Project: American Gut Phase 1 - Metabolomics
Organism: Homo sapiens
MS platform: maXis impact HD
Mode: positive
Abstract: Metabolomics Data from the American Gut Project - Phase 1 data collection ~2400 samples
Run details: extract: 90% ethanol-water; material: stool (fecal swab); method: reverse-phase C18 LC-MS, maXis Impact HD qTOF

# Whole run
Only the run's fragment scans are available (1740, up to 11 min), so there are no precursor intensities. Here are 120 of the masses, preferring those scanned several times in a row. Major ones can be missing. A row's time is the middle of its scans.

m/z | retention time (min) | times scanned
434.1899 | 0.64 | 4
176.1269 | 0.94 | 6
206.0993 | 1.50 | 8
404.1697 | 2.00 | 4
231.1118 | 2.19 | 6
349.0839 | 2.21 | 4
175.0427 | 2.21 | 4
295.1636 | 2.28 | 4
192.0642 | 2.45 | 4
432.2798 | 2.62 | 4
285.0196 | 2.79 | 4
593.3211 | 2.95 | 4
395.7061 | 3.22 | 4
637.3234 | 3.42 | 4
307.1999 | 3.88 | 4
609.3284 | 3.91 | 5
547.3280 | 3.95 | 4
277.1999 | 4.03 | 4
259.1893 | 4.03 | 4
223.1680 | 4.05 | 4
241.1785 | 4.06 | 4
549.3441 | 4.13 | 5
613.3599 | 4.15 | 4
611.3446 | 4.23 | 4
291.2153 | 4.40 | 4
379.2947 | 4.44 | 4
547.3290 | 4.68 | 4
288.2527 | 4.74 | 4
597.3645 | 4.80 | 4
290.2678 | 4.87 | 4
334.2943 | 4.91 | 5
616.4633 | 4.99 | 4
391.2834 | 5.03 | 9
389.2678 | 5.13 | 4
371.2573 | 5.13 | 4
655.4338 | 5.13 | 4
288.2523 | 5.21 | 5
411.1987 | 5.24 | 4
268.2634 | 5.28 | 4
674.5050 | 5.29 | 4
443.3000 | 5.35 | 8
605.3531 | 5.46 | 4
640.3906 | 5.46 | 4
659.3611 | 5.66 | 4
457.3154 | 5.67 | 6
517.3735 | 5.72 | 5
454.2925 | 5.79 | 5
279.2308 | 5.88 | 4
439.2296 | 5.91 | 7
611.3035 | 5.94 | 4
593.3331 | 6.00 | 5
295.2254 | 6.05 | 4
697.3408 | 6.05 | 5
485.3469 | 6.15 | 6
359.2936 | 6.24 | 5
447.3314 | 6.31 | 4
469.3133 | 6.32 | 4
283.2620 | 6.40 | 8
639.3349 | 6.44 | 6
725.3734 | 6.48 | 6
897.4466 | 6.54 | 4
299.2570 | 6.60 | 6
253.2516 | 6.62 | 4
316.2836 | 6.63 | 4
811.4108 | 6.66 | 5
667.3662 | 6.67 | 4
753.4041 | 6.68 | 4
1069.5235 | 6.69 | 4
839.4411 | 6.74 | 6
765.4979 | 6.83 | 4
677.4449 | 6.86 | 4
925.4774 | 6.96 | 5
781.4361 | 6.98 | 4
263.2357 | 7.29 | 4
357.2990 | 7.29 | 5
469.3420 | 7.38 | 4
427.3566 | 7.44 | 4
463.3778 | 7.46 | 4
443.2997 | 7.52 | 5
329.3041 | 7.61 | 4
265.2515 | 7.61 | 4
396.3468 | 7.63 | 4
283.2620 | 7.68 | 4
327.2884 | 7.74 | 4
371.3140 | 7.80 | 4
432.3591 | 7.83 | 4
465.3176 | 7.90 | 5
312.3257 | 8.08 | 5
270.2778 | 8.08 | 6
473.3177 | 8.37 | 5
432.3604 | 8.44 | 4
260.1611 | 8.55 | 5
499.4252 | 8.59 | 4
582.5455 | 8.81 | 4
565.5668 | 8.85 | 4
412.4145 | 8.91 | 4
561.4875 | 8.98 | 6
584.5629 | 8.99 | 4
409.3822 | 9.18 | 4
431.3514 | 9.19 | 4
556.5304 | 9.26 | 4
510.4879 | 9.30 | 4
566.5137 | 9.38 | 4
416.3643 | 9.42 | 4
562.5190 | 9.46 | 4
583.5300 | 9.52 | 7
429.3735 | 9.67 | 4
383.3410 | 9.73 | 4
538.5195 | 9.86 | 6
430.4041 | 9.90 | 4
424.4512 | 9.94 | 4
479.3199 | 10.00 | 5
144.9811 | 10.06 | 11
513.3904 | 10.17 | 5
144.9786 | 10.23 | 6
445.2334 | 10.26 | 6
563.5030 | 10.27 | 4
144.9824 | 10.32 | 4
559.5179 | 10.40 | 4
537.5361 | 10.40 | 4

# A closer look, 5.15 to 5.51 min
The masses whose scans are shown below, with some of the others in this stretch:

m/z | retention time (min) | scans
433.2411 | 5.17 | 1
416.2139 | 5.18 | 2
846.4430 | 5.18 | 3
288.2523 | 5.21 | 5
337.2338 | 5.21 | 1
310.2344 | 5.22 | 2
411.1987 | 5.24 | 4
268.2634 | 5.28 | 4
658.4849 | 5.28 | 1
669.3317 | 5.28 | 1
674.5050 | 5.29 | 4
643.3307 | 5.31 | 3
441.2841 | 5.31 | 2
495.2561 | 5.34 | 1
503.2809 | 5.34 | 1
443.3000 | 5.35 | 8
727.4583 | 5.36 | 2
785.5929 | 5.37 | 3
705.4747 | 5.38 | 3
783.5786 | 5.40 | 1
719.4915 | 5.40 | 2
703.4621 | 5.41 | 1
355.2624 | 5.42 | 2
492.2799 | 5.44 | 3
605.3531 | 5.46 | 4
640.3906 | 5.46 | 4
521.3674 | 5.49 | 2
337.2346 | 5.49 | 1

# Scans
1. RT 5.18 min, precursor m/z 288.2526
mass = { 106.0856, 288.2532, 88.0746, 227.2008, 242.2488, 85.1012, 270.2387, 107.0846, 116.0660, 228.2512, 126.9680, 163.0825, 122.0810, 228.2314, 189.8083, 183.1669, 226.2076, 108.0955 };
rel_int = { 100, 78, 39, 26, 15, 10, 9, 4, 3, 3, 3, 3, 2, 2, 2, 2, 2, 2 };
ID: Lauryl diethanolamide, CCCCCCCCCCCC(=O)N(CCO)CCO or a close isomer (C16H33NO3, [M+H]+).
Structure candidates for C16H33NO3 [M+H]+, most likely first:
- Lauryl diethanolamide, CCCCCCCCCCCC(=O)N(CCO)CCO: 15%
- not listed: 85%
Peak formulas, by exact mass:
- m/z 85.1012 C6H13+
- m/z 88.0746 C4H10NO+
- m/z 106.0856 C4H12NO2+ (C12H22O lost)
- m/z 270.2387 C16H32NO2+ (H2O lost)
- m/z 288.2532 precursor

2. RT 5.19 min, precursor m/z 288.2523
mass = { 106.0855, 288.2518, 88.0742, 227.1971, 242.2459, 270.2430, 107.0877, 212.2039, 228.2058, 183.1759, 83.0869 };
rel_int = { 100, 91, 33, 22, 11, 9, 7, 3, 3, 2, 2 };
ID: Lauryl diethanolamide, CCCCCCCCCCCC(=O)N(CCO)CCO or a close isomer (C16H33NO3, [M+H]+).
Structure candidates for C16H33NO3 [M+H]+, most likely first:
- Lauryl diethanolamide, CCCCCCCCCCCC(=O)N(CCO)CCO: 16%
- not listed: 84%
Peak formulas, by exact mass:
- m/z 88.0742 C4H10NO+
- m/z 106.0855 C4H12NO2+ (C12H22O lost)
- m/z 227.1971 C14H27O2+ (C2H7NO lost)
- m/z 242.2459 C15H32NO+ (CH2O2 lost)
- m/z 288.2518 precursor

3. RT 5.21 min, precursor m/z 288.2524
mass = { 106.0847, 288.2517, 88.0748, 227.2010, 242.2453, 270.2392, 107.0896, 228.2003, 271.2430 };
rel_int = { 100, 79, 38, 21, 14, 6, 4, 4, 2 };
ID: Lauryl diethanolamide, CCCCCCCCCCCC(=O)N(CCO)CCO or a close isomer (C16H33NO3, [M+H]+). Likely class: Fatty Acyls.
Structure candidates for C16H33NO3 [M+H]+, most likely first:
- Lauryl diethanolamide, CCCCCCCCCCCC(=O)N(CCO)CCO: 16%
- not listed: 84%
Peak formulas, by exact mass:
- m/z 88.0748 C4H10NO+
- m/z 106.0847 C4H12NO2+ (C12H22O lost)
- m/z 242.2453 C15H32NO+ (CH2O2 lost)
- m/z 270.2392 C16H32NO2+ (H2O lost)
- m/z 288.2517 precursor

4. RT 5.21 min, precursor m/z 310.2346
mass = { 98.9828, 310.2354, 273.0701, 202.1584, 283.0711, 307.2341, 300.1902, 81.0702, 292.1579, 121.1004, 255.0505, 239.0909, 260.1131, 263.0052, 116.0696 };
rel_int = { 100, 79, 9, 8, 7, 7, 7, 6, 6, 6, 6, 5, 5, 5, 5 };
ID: Appears at about the same time as scan 1, and together they fit one molecule, C16H33NO3, as [M+H]+ there and [M+Na]+ here. Going by this scan only: Low-mass fragments fit 121.1004 C9H13+, 81.0702 C6H9+. No formula scored well. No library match.

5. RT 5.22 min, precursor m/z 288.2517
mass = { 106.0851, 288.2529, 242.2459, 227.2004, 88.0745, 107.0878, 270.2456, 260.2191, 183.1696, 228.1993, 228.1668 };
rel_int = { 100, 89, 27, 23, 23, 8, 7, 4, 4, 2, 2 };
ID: Lauryl diethanolamide, CCCCCCCCCCCC(=O)N(CCO)CCO or a close isomer (C16H33NO3, [M+H]+).
Structure candidates for C16H33NO3 [M+H]+, most likely first:
- Lauryl diethanolamide, CCCCCCCCCCCC(=O)N(CCO)CCO: 15%
- not listed: 85%
Peak formulas, by exact mass:
- m/z 88.0745 C4H10NO+
- m/z 106.0851 C4H12NO2+ (C12H22O lost)
- m/z 227.2004 C14H27O2+ (C2H7NO lost)
- m/z 242.2459 C15H32NO+ (CH2O2 lost)
- m/z 288.2529 precursor

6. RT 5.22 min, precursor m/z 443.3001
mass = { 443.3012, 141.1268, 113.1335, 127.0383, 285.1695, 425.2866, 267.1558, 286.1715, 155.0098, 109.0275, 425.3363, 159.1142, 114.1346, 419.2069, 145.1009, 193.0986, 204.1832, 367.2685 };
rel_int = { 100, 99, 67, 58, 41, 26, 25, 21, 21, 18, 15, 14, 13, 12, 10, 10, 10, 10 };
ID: Precursor loses H2O to 425.2866. Low-mass fragments fit 145.1009 C11H13+. No formula scored well. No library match.

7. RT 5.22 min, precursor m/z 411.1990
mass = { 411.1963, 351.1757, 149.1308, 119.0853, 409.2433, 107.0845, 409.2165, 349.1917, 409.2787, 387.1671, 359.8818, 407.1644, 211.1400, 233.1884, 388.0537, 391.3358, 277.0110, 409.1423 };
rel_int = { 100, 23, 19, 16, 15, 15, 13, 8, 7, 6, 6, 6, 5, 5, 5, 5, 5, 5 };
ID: Best ion formula, uncertain: C19H32NaO8+. This scan alone may not settle the call.

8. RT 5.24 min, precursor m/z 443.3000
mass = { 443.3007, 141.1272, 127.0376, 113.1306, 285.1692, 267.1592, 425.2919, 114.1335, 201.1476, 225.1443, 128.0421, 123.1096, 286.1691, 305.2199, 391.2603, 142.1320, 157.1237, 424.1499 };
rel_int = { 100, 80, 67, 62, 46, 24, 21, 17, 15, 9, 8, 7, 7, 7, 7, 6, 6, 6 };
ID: Low-mass fragments fit 141.1272 C9H17O+, 113.1306 C8H17+. Ranked ion formulas (unconfirmed): C25H39N4O3+, score 0.18. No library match.

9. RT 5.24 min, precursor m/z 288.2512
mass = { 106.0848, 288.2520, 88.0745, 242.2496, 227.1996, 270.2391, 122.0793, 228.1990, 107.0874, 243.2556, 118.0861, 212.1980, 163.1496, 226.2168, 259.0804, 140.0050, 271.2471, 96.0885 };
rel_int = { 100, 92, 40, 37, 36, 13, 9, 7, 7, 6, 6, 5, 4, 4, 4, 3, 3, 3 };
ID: Likely Lauryl diethanolamide, CCCCCCCCCCCC(=O)N(CCO)CCO or a close isomer (C16H33NO3, [M+H]+).
Peak formulas, by exact mass:
- m/z 88.0745 C4H10NO+
- m/z 106.0848 C4H12NO2+ (C12H22O lost)
- m/z 118.0861 C5H12NO2+ (C11H22O lost)
- m/z 122.0793 C4H12NO3+ (C12H22 lost)
- m/z 212.1980 C13H26NO+ (C3H8O2 lost)
- m/z 227.1996 C14H27O2+ (C2H7NO lost)
- m/z 270.2391 C16H32NO2+ (H2O lost)
- m/z 288.2520 precursor

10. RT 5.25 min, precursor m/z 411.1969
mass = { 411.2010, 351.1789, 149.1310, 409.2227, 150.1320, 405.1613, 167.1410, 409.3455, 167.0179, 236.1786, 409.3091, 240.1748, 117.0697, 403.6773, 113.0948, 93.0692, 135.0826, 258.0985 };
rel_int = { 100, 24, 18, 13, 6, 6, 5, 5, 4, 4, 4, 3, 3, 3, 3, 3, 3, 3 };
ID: Low-mass fragments fit 149.1310 C11H17+, 117.0697 C9H9+, 93.0692 C7H9+. No formula scored well. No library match.

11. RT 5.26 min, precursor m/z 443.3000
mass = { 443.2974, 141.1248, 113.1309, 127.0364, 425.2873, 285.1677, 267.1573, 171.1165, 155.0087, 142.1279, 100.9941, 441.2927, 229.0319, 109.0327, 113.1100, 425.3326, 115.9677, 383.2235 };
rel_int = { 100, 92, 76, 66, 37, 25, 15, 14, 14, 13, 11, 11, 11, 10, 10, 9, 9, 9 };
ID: Precursor loses H2O to 425.2873. Low-mass fragments fit 171.1165 C13H15+, 113.1309 C8H17+. No formula scored well. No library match.

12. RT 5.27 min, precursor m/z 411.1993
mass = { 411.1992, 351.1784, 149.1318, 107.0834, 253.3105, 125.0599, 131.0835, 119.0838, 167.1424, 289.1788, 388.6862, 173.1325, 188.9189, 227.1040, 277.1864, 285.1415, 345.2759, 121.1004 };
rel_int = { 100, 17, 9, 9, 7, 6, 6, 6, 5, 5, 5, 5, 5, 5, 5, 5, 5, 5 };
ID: Best ion formula, uncertain: C19H32NaO8+. This scan alone may not settle the call.

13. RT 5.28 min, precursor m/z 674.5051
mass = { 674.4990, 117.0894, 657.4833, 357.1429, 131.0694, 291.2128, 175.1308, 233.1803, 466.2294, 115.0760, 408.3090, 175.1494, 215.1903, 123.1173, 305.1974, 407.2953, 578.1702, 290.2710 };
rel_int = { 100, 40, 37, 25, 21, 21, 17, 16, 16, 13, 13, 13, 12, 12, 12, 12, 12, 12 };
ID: Best ion formula, uncertain: C33H72NO12+. This scan alone may not settle the call.

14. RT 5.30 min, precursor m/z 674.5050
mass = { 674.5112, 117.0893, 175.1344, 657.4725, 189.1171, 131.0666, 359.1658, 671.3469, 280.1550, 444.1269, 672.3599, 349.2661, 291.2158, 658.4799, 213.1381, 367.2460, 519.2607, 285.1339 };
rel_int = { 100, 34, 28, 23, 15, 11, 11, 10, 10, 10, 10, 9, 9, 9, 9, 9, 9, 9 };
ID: Precursor loses NH3 to 657.4725. No formula scored well. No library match.

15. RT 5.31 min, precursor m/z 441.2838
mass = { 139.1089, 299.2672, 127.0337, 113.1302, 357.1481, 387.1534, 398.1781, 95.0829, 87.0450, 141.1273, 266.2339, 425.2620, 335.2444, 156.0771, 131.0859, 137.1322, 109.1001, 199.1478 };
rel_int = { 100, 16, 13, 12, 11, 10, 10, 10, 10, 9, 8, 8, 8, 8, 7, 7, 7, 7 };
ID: Low-mass fragments fit 141.1273 C9H17O+, 137.1322 C10H17+, 109.1001 C8H13+. No formula scored well. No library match.

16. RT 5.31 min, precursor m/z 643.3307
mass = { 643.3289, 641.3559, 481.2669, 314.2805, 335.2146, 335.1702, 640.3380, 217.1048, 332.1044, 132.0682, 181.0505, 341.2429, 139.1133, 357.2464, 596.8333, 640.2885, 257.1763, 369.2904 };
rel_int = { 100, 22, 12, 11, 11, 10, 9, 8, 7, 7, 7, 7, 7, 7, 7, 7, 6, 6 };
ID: No formula scored well. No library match.

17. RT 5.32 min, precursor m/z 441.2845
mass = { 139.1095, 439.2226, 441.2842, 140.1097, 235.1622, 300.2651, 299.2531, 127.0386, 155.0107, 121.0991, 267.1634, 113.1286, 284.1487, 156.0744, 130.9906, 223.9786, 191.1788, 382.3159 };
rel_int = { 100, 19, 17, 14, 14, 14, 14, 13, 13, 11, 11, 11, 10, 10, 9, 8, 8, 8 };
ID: Precursor loses C2H8NO4P to 300.2651. No formula scored well. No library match.

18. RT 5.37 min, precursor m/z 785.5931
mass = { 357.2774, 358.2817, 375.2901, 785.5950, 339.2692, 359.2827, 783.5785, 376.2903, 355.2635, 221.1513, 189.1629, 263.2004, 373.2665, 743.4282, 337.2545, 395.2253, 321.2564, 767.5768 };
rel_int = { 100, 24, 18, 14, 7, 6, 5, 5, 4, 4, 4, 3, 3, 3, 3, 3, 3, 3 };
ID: Ion formula C48H81O8+; adduct and structure open.
Peak formulas, by exact mass:
- m/z 357.2774 C24H37O2+
- m/z 785.5950 precursor

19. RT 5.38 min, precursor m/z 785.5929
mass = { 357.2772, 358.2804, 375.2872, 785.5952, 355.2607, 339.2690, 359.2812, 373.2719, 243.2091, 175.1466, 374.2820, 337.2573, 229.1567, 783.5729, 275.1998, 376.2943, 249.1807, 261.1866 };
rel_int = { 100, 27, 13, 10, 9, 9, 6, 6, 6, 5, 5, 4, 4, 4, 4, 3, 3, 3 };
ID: Ion formula C48H81O8+; adduct and structure open.
Peak formulas, by exact mass:
- m/z 175.1466 C13H19+
- m/z 243.2091 C18H27+
- m/z 337.2573 C17H37O6+
- m/z 355.2607 C24H35O2+
- m/z 357.2772 C24H37O2+
- m/z 373.2719 C24H37O3+
- m/z 375.2872 C24H39O3+
- m/z 785.5952 precursor

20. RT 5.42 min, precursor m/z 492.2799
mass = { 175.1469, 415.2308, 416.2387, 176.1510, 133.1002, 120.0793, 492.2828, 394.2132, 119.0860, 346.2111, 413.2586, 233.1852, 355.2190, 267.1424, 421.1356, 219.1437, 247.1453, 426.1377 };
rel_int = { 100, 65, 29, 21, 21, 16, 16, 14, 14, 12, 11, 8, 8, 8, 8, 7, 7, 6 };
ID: Likely formula C23H38O10 ([M+NH4]+, ion C23H42NO10+). This scan alone may not settle the call.
Peak formulas, by exact mass:
- m/z 133.1002 C10H13+
- m/z 175.1469 C13H19+
- m/z 247.1453 C19H19+
- m/z 267.1424 C11H23O7+
- m/z 415.2308 C21H35O8+ (C2H7NO2 lost)

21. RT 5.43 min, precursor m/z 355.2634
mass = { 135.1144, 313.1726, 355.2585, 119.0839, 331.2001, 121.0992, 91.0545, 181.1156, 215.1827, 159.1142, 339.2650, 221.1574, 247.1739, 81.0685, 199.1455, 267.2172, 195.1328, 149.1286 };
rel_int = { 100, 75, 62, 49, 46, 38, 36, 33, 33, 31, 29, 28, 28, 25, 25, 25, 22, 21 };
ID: Best ion formula, uncertain: C24H35O2+. Possibly formed in the source. Much of the strong signal is not assigned to this ion.

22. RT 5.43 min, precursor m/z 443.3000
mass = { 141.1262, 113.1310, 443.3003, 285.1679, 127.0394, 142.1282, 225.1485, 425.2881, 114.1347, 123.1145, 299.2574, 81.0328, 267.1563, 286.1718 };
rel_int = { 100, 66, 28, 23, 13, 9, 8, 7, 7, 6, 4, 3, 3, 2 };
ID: Low-mass fragments fit 113.1310 C8H17+. Ranked ion formulas (unconfirmed): C25H39N4O3+, score 0.22. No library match.

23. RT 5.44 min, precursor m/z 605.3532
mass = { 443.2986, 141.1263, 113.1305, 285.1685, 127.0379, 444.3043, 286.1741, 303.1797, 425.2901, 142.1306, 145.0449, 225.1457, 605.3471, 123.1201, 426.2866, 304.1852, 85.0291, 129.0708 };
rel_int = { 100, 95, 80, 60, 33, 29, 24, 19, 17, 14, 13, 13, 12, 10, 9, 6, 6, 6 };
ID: Best ion formula, uncertain: C30H53O12+.
Peak formulas, by exact mass:
- m/z 113.1305 C8H17+
- m/z 127.0379 C6H7O3+
- m/z 141.1263 C9H17O+
- m/z 225.1457 C13H21O3+
- m/z 285.1685 C15H25O5+
- m/z 303.1797 C15H27O6+
- m/z 443.2986 C24H43O7+ (C6H10O5 lost)

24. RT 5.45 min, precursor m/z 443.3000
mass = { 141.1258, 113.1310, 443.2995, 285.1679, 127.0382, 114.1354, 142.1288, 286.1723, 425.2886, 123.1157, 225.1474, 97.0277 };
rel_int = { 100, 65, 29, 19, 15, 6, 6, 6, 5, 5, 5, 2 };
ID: Ranked ion formulas (unconfirmed): C24H43O7+, score 0.81; C25H39N4O3+, score 0.19. If right, neutral C24H42O7, [M+H]+. Assuming C24H43O7+: fragment formulas: 425.2886 C24H41O6+, 285.1679 C15H25O5+, 225.1474 C13H21O3+, 141.1258 C9H17O+, 127.0382 C6H7O3+, 123.1157 C9H15+, 113.1310 C8H17+. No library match.

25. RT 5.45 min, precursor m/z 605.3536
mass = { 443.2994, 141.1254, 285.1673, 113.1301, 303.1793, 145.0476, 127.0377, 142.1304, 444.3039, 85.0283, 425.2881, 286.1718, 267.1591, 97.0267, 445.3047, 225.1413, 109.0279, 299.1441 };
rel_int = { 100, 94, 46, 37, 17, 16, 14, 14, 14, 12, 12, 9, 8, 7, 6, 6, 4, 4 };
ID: Best ion formula, uncertain: C30H53O12+.
Peak formulas, by exact mass:
- m/z 85.0283 C4H5O2+
- m/z 97.0267 C5H5O2+
- m/z 109.0279 C6H5O2+
- m/z 127.0377 C6H7O3+
- m/z 141.1254 C9H17O+
- m/z 145.0476 C6H9O4+
- m/z 267.1591 C15H23O4+
- m/z 285.1673 C15H25O5+
- m/z 303.1793 C15H27O6+
- m/z 425.2881 C24H41O6+ (C6H12O6 lost)
- m/z 443.2994 C24H43O7+ (C6H10O5 lost)

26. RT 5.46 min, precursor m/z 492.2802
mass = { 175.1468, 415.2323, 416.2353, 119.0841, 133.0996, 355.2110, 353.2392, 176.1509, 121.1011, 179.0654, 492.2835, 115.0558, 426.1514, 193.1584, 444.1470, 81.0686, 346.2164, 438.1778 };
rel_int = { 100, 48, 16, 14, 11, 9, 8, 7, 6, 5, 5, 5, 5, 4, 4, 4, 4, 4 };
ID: Likely formula C23H38O10 ([M+NH4]+, ion C23H42NO10+).
Structure candidates for C23H38O10 [M+NH4]+, most likely first:
- (4,6,7,9-tetraacetyloxy-5-propyldecan-2-yl) acetate, CCCC(C(CC(C)OC(C)=O)OC(C)=O)C(OC(C)=O)C(CC(C)OC(C)=O)OC(C)=O: 9%
- CCCC(CC(CC(CC(CC(C)OC(C)=O)OC(C)=O)OC(C)=O)OC(C)=O)OC(C)=O (in silico): 5%
- not listed: 86%
Peak formulas, by exact mass:
- m/z 81.0686 C6H9+
- m/z 119.0841 C9H11+
- m/z 121.1011 C9H13+
- m/z 133.0996 C10H13+
- m/z 175.1468 C13H19+
- m/z 193.1584 C13H21O+
- m/z 415.2323 C21H35O8+ (C2H7NO2 lost)

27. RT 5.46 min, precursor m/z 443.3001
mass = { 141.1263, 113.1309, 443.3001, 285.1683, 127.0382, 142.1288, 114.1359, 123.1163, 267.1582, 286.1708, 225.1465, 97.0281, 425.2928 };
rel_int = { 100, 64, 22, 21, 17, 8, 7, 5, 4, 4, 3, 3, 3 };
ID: Ranked ion formulas (unconfirmed): C24H43O7+, score 0.79; C25H39N4O3+, score 0.16. If right, neutral C24H42O7, [M+H]+. Assuming C24H43O7+: assigned product ions: 285.1683 C15H25O5+, 141.1263 C9H17O+, 127.0382 C6H7O3+, 123.1163 C9H15+, 113.1309 C8H17+. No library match.

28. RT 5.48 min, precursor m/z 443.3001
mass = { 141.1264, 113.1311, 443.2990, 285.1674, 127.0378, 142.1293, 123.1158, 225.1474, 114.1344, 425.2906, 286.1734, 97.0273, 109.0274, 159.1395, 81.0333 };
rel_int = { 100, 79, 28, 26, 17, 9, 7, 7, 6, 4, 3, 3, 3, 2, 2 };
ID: Ranked ion formulas (unconfirmed): C24H43O7+, score 0.80; C25H39N4O3+, score 0.19. If right, neutral C24H42O7, [M+H]+. Assuming C24H43O7+: fragment formulas: 285.1674 C15H25O5+, 225.1474 C13H21O3+, 141.1264 C9H17O+, 127.0378 C6H7O3+, 123.1158 C9H15+, 113.1311 C8H17+. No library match.

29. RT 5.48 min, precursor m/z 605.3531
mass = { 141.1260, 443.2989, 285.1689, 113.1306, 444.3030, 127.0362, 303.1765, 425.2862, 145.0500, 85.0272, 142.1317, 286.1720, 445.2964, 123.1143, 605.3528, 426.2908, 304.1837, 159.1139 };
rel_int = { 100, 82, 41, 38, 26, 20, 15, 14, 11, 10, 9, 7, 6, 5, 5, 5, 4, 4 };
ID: Best ion formula, uncertain: C30H53O12+.
Peak formulas, by exact mass:
- m/z 85.0272 C4H5O2+
- m/z 113.1306 C8H17+
- m/z 141.1260 C9H17O+
- m/z 285.1689 C15H25O5+
- m/z 303.1765 C15H27O6+
- m/z 425.2862 C24H41O6+ (C6H12O6 lost)
- m/z 443.2989 C24H43O7+ (C6H10O5 lost)
- m/z 605.3528 precursor

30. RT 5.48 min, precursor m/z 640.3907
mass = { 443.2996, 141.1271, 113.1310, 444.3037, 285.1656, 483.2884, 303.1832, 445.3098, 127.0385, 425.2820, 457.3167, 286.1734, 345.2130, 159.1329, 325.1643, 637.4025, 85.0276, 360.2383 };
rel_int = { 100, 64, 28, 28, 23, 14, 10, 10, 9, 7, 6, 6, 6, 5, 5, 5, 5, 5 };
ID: Low-mass fragments fit 141.1271 C9H17O+, 113.1310 C8H17+. No formula scored well. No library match.

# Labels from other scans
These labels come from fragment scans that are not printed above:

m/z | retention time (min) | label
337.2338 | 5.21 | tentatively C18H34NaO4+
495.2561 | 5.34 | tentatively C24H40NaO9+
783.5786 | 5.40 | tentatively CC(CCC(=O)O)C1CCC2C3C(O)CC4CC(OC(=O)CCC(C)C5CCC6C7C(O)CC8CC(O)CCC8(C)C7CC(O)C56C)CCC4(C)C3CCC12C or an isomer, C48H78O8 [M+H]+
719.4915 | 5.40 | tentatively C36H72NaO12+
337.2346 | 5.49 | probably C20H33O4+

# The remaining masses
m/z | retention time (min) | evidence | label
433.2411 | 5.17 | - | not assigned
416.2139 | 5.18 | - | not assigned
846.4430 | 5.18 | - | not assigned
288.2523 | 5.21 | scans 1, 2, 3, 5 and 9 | Lauryl diethanolamide or an isomer, C16H33NO3 [M+H]+, usually a lab contaminant
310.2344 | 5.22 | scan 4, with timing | probably [M+Na]+ of the molecule that gives 288.2523 (Lauryl diethanolamide or an isomer), usually a lab contaminant
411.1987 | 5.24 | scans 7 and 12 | tentatively C19H32NaO8+
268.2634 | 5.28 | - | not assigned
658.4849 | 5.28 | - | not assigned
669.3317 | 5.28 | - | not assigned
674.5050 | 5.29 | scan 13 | tentatively C33H72NO12+
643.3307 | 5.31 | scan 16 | not assigned
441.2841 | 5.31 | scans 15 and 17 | not assigned
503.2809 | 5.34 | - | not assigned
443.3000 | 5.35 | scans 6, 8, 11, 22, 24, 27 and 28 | not assigned
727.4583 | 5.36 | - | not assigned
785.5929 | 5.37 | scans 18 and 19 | C48H81O8+
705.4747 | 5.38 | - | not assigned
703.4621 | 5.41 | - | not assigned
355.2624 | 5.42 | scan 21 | tentatively C24H35O2+ (the spectrum may be mixed)
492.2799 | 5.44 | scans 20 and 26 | probably C23H38O10 [M+NH4]+
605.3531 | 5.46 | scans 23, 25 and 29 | tentatively C30H53O12+
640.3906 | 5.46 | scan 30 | not assigned
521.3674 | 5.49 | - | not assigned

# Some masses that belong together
- At 5.21 min, 2 masses probably come from one molecule, Lauryl diethanolamide or an isomer (C16H33NO3), usually a lab contaminant: 288.2523 [M+H]+ and 310.2344 [M+Na]+.